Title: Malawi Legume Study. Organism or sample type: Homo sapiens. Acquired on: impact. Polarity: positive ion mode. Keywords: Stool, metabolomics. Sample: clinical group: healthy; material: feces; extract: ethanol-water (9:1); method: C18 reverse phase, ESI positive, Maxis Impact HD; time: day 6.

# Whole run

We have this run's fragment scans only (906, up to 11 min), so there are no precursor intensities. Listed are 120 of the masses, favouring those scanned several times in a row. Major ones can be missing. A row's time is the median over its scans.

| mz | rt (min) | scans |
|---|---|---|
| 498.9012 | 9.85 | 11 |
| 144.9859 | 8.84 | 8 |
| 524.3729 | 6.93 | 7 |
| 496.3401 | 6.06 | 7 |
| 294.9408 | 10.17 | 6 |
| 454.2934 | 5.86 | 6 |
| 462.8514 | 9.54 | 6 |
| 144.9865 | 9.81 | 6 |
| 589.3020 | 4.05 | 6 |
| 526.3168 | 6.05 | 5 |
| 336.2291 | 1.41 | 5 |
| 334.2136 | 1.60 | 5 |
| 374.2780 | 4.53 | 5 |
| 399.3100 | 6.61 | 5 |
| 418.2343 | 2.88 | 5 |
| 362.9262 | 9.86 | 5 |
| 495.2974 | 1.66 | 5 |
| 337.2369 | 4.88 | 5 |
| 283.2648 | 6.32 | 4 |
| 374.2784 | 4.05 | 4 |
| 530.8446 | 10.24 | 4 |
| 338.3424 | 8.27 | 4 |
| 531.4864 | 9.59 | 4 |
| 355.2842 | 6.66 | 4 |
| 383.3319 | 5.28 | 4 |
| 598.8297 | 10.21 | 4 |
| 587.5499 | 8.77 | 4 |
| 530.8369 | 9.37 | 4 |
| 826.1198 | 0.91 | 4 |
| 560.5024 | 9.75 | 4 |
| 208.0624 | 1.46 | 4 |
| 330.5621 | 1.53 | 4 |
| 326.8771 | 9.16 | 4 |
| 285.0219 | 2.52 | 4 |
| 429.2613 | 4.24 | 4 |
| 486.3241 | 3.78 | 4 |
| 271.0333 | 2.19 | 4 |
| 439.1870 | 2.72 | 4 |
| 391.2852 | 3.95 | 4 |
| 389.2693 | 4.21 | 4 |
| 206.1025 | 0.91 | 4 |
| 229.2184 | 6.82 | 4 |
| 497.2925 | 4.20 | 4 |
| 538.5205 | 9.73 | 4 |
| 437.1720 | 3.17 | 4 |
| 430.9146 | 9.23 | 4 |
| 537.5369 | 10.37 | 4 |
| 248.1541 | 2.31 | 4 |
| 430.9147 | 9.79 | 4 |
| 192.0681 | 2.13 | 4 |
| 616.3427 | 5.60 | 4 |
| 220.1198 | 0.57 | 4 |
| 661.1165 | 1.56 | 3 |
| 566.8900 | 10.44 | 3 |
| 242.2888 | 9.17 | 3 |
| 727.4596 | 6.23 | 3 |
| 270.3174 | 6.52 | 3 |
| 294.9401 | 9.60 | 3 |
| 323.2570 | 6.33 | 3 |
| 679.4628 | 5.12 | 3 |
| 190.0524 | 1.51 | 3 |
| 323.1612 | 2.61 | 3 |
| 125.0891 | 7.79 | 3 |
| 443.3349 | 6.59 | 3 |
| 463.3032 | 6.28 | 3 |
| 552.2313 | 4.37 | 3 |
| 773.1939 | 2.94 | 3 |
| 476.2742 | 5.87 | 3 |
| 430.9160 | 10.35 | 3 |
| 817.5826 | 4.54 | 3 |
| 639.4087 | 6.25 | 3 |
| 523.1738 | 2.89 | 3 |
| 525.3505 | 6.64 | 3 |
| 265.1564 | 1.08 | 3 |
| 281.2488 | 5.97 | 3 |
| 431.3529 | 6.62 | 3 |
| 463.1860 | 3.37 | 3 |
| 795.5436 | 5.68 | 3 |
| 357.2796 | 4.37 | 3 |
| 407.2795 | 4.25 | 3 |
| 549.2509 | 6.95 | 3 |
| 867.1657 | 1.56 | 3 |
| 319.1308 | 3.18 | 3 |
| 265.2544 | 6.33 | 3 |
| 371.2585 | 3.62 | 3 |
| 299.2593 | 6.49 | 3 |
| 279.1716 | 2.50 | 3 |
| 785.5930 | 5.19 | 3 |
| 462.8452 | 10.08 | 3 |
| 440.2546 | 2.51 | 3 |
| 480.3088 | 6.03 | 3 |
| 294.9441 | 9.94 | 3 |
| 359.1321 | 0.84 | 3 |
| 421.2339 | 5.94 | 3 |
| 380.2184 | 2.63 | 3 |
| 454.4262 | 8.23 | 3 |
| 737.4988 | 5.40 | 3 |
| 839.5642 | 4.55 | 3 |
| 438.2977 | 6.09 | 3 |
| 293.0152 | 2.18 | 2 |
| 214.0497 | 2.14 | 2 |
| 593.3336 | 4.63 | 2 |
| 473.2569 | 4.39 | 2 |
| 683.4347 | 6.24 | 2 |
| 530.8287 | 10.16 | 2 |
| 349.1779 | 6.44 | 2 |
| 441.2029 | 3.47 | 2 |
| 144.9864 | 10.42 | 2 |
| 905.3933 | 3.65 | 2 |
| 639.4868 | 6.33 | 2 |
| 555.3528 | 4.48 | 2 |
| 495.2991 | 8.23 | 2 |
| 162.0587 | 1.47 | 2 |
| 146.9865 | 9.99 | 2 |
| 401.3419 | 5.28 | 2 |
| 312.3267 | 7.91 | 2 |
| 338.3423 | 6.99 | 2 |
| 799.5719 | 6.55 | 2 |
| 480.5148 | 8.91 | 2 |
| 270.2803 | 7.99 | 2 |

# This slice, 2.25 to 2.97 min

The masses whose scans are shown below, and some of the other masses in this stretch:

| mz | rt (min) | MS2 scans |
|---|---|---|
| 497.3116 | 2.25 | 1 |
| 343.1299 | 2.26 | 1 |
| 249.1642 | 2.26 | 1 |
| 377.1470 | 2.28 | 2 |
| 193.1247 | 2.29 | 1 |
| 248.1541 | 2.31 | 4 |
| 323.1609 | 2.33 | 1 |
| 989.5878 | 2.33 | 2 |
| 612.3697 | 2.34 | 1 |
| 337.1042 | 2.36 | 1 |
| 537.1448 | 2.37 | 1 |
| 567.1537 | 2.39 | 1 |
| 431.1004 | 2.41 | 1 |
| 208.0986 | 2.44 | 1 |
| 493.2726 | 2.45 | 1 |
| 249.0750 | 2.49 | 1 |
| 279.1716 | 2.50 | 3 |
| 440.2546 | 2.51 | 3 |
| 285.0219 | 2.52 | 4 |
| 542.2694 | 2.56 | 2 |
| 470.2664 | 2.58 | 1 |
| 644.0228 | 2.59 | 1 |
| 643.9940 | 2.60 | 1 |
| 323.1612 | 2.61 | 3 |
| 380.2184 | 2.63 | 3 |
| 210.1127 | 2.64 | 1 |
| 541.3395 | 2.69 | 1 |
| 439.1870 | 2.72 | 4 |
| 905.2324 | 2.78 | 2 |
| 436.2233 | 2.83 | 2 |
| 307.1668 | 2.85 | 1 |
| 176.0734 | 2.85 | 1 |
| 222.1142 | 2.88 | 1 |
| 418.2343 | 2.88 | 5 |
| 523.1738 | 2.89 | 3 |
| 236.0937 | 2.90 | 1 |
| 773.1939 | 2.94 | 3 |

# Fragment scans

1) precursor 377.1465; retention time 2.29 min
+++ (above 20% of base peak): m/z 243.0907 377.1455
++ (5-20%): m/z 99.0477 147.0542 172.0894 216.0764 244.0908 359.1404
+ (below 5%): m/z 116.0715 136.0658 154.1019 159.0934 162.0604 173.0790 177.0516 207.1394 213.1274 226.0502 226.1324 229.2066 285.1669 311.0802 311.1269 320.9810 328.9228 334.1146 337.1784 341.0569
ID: [M+H]+ of C17H20N4O6; best candidate, uncertain: Riboflavin, Cc1cc2nc3c(=O)[nH]c(=O)nc-3n(CC(O)C(O)C(O)CO)c2cc1C. Estimated probability 0.58. Likely class: Pteridines and derivatives.
Assigned peaks:
  116.0715 C5H10NO2+
  147.0542 C8H7N2O+
  177.0516 C5H9N2O5+
  207.1394 C13H19O2+
  213.1274 C15H17O+
  216.0764 C11H10N3O2+
  226.0502 C13H8NO3+
  226.1324 C14H16N3+
  377.1455 precursor
Chance of each structure for C17H20N4O6 [M+H]+:
  Riboflavin, Cc1cc2nc3c(=O)[nH]c(=O)nc-3n(CC(O)C(O)C(O)CO)c2cc1C: 0.58
  Cc1ccc2c(nc3c(=O)[nH]c(=O)nc-3n2CC(O)C(O)C(O)CO)c1C: 0.09
  Cc1cc2nc3[nH]c(=O)n(CC(O)C(O)C(O)CO)c(=O)c3nc2cc1C: 0.04
  other: 0.29

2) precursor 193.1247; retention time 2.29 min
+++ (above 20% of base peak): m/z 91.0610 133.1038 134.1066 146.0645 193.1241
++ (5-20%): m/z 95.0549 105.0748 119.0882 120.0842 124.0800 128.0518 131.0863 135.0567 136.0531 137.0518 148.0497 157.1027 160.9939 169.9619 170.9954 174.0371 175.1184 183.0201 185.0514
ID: Precursor loses C2H4O2 to 133.1038.

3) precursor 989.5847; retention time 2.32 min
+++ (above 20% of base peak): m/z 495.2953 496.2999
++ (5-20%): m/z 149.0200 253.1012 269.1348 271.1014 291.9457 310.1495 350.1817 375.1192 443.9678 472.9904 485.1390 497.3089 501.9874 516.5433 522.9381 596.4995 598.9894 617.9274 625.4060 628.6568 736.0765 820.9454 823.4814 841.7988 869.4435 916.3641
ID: Likely formula C28H38N4O4 ([2M+H]+, ion C56H77N8O8+). Another ion of the same compound would help confirm this. Estimated probability 0.83.

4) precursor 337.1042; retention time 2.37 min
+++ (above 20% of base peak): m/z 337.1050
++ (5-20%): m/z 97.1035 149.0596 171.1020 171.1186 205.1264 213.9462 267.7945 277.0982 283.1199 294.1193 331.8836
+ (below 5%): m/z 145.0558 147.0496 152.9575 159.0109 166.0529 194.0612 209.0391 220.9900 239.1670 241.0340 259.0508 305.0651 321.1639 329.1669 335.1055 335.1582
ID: Ion formula probably C18H18NaO5+. Another ion of the same compound would help confirm this.

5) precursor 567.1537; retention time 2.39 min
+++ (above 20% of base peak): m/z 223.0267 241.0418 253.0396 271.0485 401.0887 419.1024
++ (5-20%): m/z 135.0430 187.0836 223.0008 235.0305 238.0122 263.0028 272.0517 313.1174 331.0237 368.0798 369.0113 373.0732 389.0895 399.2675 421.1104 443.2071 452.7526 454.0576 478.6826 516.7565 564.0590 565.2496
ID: Ranked ion formulas (unconfirmed): C26H33O10P2+, score 0.27.

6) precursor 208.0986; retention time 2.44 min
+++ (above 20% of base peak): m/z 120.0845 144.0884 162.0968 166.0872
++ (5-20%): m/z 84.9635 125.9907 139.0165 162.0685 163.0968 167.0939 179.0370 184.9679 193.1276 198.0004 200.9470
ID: Ion formula probably C11H14NO3+. This scan alone may not settle the call. Some main peaks are unassigned, so the spectrum may be mixed.

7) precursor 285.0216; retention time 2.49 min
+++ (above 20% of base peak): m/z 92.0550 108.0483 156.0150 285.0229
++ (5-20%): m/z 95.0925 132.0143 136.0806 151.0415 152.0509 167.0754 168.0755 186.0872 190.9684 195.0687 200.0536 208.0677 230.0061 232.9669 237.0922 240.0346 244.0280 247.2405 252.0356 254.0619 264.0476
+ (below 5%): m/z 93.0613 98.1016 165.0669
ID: Composition C10H10ClN4O2S+; not identified further. Some main peaks are unassigned, so the spectrum may be mixed.

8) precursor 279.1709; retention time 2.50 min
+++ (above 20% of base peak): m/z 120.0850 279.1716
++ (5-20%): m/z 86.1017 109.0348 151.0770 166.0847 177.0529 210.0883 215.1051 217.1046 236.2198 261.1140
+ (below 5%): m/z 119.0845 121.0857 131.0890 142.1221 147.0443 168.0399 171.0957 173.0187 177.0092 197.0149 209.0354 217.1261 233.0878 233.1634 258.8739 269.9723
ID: Likely formula C15H22N2O3 ([M+H]+, ion C15H23N2O3+). Some main peaks are unassigned, so the spectrum may be mixed.

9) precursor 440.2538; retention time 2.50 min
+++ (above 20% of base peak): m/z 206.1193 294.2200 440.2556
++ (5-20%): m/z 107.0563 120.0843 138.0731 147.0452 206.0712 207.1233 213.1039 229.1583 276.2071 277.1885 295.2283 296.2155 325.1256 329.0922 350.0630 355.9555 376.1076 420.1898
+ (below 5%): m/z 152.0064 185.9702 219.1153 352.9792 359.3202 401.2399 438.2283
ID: Likely formula C25H33N3O4 ([M+H]+, ion C25H34N3O4+).

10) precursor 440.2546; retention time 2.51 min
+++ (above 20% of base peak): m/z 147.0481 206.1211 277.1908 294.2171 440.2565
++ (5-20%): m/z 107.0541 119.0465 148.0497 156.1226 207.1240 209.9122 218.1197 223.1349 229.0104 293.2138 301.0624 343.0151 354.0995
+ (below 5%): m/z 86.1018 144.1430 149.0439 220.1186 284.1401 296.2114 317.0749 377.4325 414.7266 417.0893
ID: Likely formula C25H33N3O4 ([M+H]+, ion C25H34N3O4+). Estimated probability 0.94.
Assigned peaks:
  119.0465 C3H7N2O3+
  277.1908 C16H25N2O2+
  284.1401 C16H18N3O2+
  294.2171 C16H28N3O2+
  296.2114 C19H26N3+
  440.2565 precursor
Chance of each structure for C25H33N3O4 [M+H]+:
  O=C(C=Cc1ccc(O)cc1)NCCCCNCCCNC(=O)CCc1ccc(O)cc1 (in silico): 0.20
  other: 0.80

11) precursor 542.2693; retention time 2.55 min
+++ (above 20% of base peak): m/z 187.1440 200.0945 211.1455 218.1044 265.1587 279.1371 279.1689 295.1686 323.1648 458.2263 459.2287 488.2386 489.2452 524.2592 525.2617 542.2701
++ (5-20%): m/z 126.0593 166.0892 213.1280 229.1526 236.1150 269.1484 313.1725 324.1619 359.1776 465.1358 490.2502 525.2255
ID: Ranked ion formulas (unconfirmed): C23H41N3NaO10+, score 0.20; C29H40N3O5S+, score 0.20. Precursor loses H2O to 524.2592, 3 H2O to 488.2386.

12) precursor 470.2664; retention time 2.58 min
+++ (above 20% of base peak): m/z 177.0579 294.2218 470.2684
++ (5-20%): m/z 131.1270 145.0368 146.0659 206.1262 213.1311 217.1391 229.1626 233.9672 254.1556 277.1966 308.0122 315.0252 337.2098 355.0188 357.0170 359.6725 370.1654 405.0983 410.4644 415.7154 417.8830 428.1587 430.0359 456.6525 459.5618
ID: Ion formula probably C26H36N3O5+. This scan alone may not settle the call.

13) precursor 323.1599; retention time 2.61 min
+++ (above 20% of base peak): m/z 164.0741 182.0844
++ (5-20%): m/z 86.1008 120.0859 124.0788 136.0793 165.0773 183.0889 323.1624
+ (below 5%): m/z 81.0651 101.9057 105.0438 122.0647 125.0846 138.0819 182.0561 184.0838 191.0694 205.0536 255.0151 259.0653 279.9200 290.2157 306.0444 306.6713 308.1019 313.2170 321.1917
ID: Ion formula probably C16H23N2O5+. This scan alone may not settle the call. Some main peaks are unassigned, so the spectrum may be mixed.

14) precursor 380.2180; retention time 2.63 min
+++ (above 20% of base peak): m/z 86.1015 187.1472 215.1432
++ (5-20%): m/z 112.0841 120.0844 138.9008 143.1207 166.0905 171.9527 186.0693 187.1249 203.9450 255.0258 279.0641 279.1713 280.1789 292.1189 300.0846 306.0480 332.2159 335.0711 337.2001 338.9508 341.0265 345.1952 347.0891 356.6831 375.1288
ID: Ion formula probably C19H30N3O5+. Estimated probability 0.61.
Assigned peaks:
  187.1472 C14H19+
  215.1432 C15H19O+
  279.1713 C15H23N2O3+
  292.1189 C15H18NO5+
Chance of each structure for C19H29N3O5 [M+H]+:
  Thr-Ile-Phe, CCC(C)C(NC(=O)C(N)C(C)O)C(=O)NC(Cc1ccccc1)C(=O)O: 0.21
  Thr-Leu-Phe, CC(C)CC(NC(=O)C(N)C(C)O)C(=O)NC(Cc1ccccc1)C(=O)O: 0.16
  other: 0.63

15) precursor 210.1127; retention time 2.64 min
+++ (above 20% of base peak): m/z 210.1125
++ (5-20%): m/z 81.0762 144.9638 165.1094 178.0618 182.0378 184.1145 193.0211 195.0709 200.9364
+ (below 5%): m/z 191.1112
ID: Ion formula probably C11H16NO3+.

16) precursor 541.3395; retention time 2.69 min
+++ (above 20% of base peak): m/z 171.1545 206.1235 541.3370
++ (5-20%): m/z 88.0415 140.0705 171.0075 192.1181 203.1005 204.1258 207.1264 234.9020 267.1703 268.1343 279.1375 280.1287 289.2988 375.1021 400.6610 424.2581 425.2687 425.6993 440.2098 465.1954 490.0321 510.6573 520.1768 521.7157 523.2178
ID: Ion formula probably C30H45N4O5+. This scan alone may not settle the call.

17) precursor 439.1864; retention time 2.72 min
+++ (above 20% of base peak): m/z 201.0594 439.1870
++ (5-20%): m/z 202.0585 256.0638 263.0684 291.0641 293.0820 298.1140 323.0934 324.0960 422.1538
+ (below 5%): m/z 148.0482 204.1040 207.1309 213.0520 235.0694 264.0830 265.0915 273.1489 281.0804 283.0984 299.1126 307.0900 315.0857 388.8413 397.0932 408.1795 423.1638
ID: Composition C24H27N2O6+; not identified further. This scan alone may not settle the call.

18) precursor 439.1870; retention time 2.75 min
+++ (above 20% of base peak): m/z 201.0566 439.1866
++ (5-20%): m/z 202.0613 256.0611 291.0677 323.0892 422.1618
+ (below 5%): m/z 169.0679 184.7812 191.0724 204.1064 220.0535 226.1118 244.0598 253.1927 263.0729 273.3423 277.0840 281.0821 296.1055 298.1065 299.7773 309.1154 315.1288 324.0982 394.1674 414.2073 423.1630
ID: Composition C24H27N2O6+; not identified further. Estimated probability 0.94.
Assigned peaks:
  244.0598 C13H10NO4+
  256.0611 C14H10NO4+
  281.0821 C17H13O4+
  296.1055 C21H14NO+
  298.1065 C17H16NO4+
  323.0892 C19H15O5+
  394.1674 C23H24NO5+
  422.1618 C24H24NO6+
  439.1866 precursor

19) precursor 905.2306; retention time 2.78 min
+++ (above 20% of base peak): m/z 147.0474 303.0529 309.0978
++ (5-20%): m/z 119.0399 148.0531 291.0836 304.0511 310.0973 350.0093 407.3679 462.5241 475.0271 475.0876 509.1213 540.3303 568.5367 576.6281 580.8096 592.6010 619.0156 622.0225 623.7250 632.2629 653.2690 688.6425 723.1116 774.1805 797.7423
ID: [M+H]+ of C41H44O23; a weak lead is Quercetin 3-(2'''-p-coumarylsambubioside)-7-glucoside, O=C(C=Cc1ccc(O)cc1)OC1C(OC2C(Oc3c(-c4ccc(O)c(O)c4)oc4cc(OC5OC(CO)C(O)C(O)C5O)cc(O)c4c3=O)OC(CO)C(O)C2O)OCC(O)C1O or something close to it. Estimated probability 0.50. Likely class: Flavonoids. This scan alone may not settle the call.
Assigned peaks:
  309.0978 C15H17O7+
  475.0876 C22H19O12+
  509.1213 C30H21O8+
  619.0156 C25H15O19+

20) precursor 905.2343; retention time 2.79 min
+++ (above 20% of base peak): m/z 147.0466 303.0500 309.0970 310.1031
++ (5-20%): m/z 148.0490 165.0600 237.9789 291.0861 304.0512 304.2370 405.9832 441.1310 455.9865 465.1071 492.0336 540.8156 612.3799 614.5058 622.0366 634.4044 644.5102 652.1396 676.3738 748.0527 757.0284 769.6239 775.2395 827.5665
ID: Likely formula C41H44O23 ([M+H]+, ion C41H45O23+). Estimated probability 0.91. Likely class: Flavonoids.
Assigned peaks:
  291.0861 C15H15O6+
  303.0500 C15H11O7+
  309.0970 C15H17O7+
  465.1071 C14H25O17+
  775.2395 C37H43O18+

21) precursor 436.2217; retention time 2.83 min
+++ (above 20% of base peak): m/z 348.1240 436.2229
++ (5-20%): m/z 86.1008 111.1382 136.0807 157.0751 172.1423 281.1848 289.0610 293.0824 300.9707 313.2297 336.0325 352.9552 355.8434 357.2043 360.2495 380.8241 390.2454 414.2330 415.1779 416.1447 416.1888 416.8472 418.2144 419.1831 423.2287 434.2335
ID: Ion formula probably C25H30N3O4+. This scan alone may not settle the call.

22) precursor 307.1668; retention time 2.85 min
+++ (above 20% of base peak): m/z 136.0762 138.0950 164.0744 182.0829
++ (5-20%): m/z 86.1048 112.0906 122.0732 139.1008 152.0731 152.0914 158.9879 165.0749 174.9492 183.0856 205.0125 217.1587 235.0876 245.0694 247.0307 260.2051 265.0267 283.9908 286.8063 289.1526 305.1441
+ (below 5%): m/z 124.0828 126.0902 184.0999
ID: Composition C16H23N2O4+; not identified further. This scan alone may not settle the call. Some main peaks are unassigned, so the spectrum may be mixed.

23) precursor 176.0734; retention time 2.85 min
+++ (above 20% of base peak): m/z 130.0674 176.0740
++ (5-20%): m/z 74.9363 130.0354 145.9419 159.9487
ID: Likely formula C7H13NO2S ([M+H]+, ion C7H14NO2S+). Estimated probability 0.83. Likely class: Carboxylic acids and derivatives.
Assigned peaks:
  130.0674 C6H12NS+
  176.0740 precursor

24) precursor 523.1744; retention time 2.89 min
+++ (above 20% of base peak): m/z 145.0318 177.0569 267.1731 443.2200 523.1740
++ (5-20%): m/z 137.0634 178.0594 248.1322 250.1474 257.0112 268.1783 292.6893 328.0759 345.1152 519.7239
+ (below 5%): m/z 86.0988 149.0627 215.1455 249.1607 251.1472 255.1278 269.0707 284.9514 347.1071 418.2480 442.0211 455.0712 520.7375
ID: Likely formula C24H30N2O9S ([M+H]+, ion C24H31N2O9S+). Estimated probability 0.92. Likely class: Cinnamic acids and derivatives.
Assigned peaks:
  137.0634 C5H13O2S+
  145.0318 C6H9O2S+
  149.0627 C6H13O2S+
  177.0569 C7H13O3S+
  215.1455 C12H23OS+
  248.1322 C11H22NO3S+
  249.1607 C14H21N2O2+
  250.1474 C11H24NO3S+
  255.1278 C10H23O5S+
  257.0112 C10H9O6S+
  345.1152 C19H21O4S+
  443.2200 C24H31N2O6+
  523.1740 precursor
Chance of each structure for C24H30N2O9S [M+H]+:
  COc1cc(CCC(=O)NCCCCNC(=O)C=Cc2ccc(OS(=O)(=O)O)c(OC)c2)ccc1O (in silico): 0.18
  other: 0.82

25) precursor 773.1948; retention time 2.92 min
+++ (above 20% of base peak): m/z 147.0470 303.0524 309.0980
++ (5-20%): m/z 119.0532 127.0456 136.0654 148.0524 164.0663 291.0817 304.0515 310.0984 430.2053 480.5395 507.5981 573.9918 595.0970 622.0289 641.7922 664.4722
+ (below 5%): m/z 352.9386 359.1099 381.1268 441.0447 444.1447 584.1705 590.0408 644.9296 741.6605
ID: Likely formula C36H36O19 ([M+H]+, ion C36H37O19+). Estimated probability 0.92. Likely class: Flavonoids.
Assigned peaks:
  303.0524 C15H11O7+
  309.0980 C15H17O7+
  359.1099 C19H19O7+
  441.0447 C21H13O11+
  595.0970 C25H23O17+

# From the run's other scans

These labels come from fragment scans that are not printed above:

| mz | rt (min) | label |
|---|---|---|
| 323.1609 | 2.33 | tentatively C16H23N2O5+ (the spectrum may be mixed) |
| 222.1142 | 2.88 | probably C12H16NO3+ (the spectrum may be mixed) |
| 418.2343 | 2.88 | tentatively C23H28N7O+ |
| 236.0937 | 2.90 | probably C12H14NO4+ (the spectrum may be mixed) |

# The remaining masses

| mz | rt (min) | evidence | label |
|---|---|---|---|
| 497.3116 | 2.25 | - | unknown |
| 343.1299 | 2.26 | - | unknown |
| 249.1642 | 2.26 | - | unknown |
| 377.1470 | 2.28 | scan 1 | tentatively Riboflavin, C17H20N4O6 [M+H]+ |
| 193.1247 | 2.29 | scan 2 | unknown |
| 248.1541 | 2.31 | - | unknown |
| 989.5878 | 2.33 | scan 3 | probably C28H38N4O4 [2M+H]+ |
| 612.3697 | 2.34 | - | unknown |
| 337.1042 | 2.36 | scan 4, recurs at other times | tentatively C18H18NaO5+ (perhaps background, or a peak's tail) |
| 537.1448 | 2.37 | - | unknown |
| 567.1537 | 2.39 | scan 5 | unknown |
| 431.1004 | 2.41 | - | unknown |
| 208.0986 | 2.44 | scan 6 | tentatively C11H14NO3+ (the spectrum may be mixed) |
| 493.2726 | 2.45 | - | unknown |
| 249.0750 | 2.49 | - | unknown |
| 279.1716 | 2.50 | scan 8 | probably C15H22N2O3 [M+H]+ (the spectrum may be mixed) |
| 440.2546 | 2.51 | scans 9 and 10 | probably C25H33N3O4 [M+H]+ |
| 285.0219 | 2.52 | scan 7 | probably C10H10ClN4O2S+ (the spectrum may be mixed) |
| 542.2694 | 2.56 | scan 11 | unknown |
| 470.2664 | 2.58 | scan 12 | tentatively C26H36N3O5+ |
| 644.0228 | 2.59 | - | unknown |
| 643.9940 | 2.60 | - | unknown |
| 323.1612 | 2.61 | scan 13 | tentatively C16H23N2O5+ (the spectrum may be mixed) |
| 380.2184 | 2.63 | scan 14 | tentatively C19H30N3O5+ |
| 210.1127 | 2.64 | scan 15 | tentatively C11H16NO3+ |
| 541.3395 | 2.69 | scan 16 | tentatively C30H45N4O5+ |
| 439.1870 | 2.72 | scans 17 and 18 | probably C24H27N2O6+ |
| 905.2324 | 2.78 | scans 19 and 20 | tentatively Quercetin 3-(2'''-p-coumarylsambubioside)-7-glucoside or an isomer, C41H44O23 [M+H]+ |
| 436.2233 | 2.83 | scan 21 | tentatively C25H30N3O4+ |
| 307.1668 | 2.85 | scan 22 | probably C16H23N2O4+ (the spectrum may be mixed) |
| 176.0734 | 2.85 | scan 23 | probably C7H13NO2S [M+H]+ |
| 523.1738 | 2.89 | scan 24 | probably C24H30N2O9S [M+H]+ |
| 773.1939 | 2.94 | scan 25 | probably C36H36O19 [M+H]+ |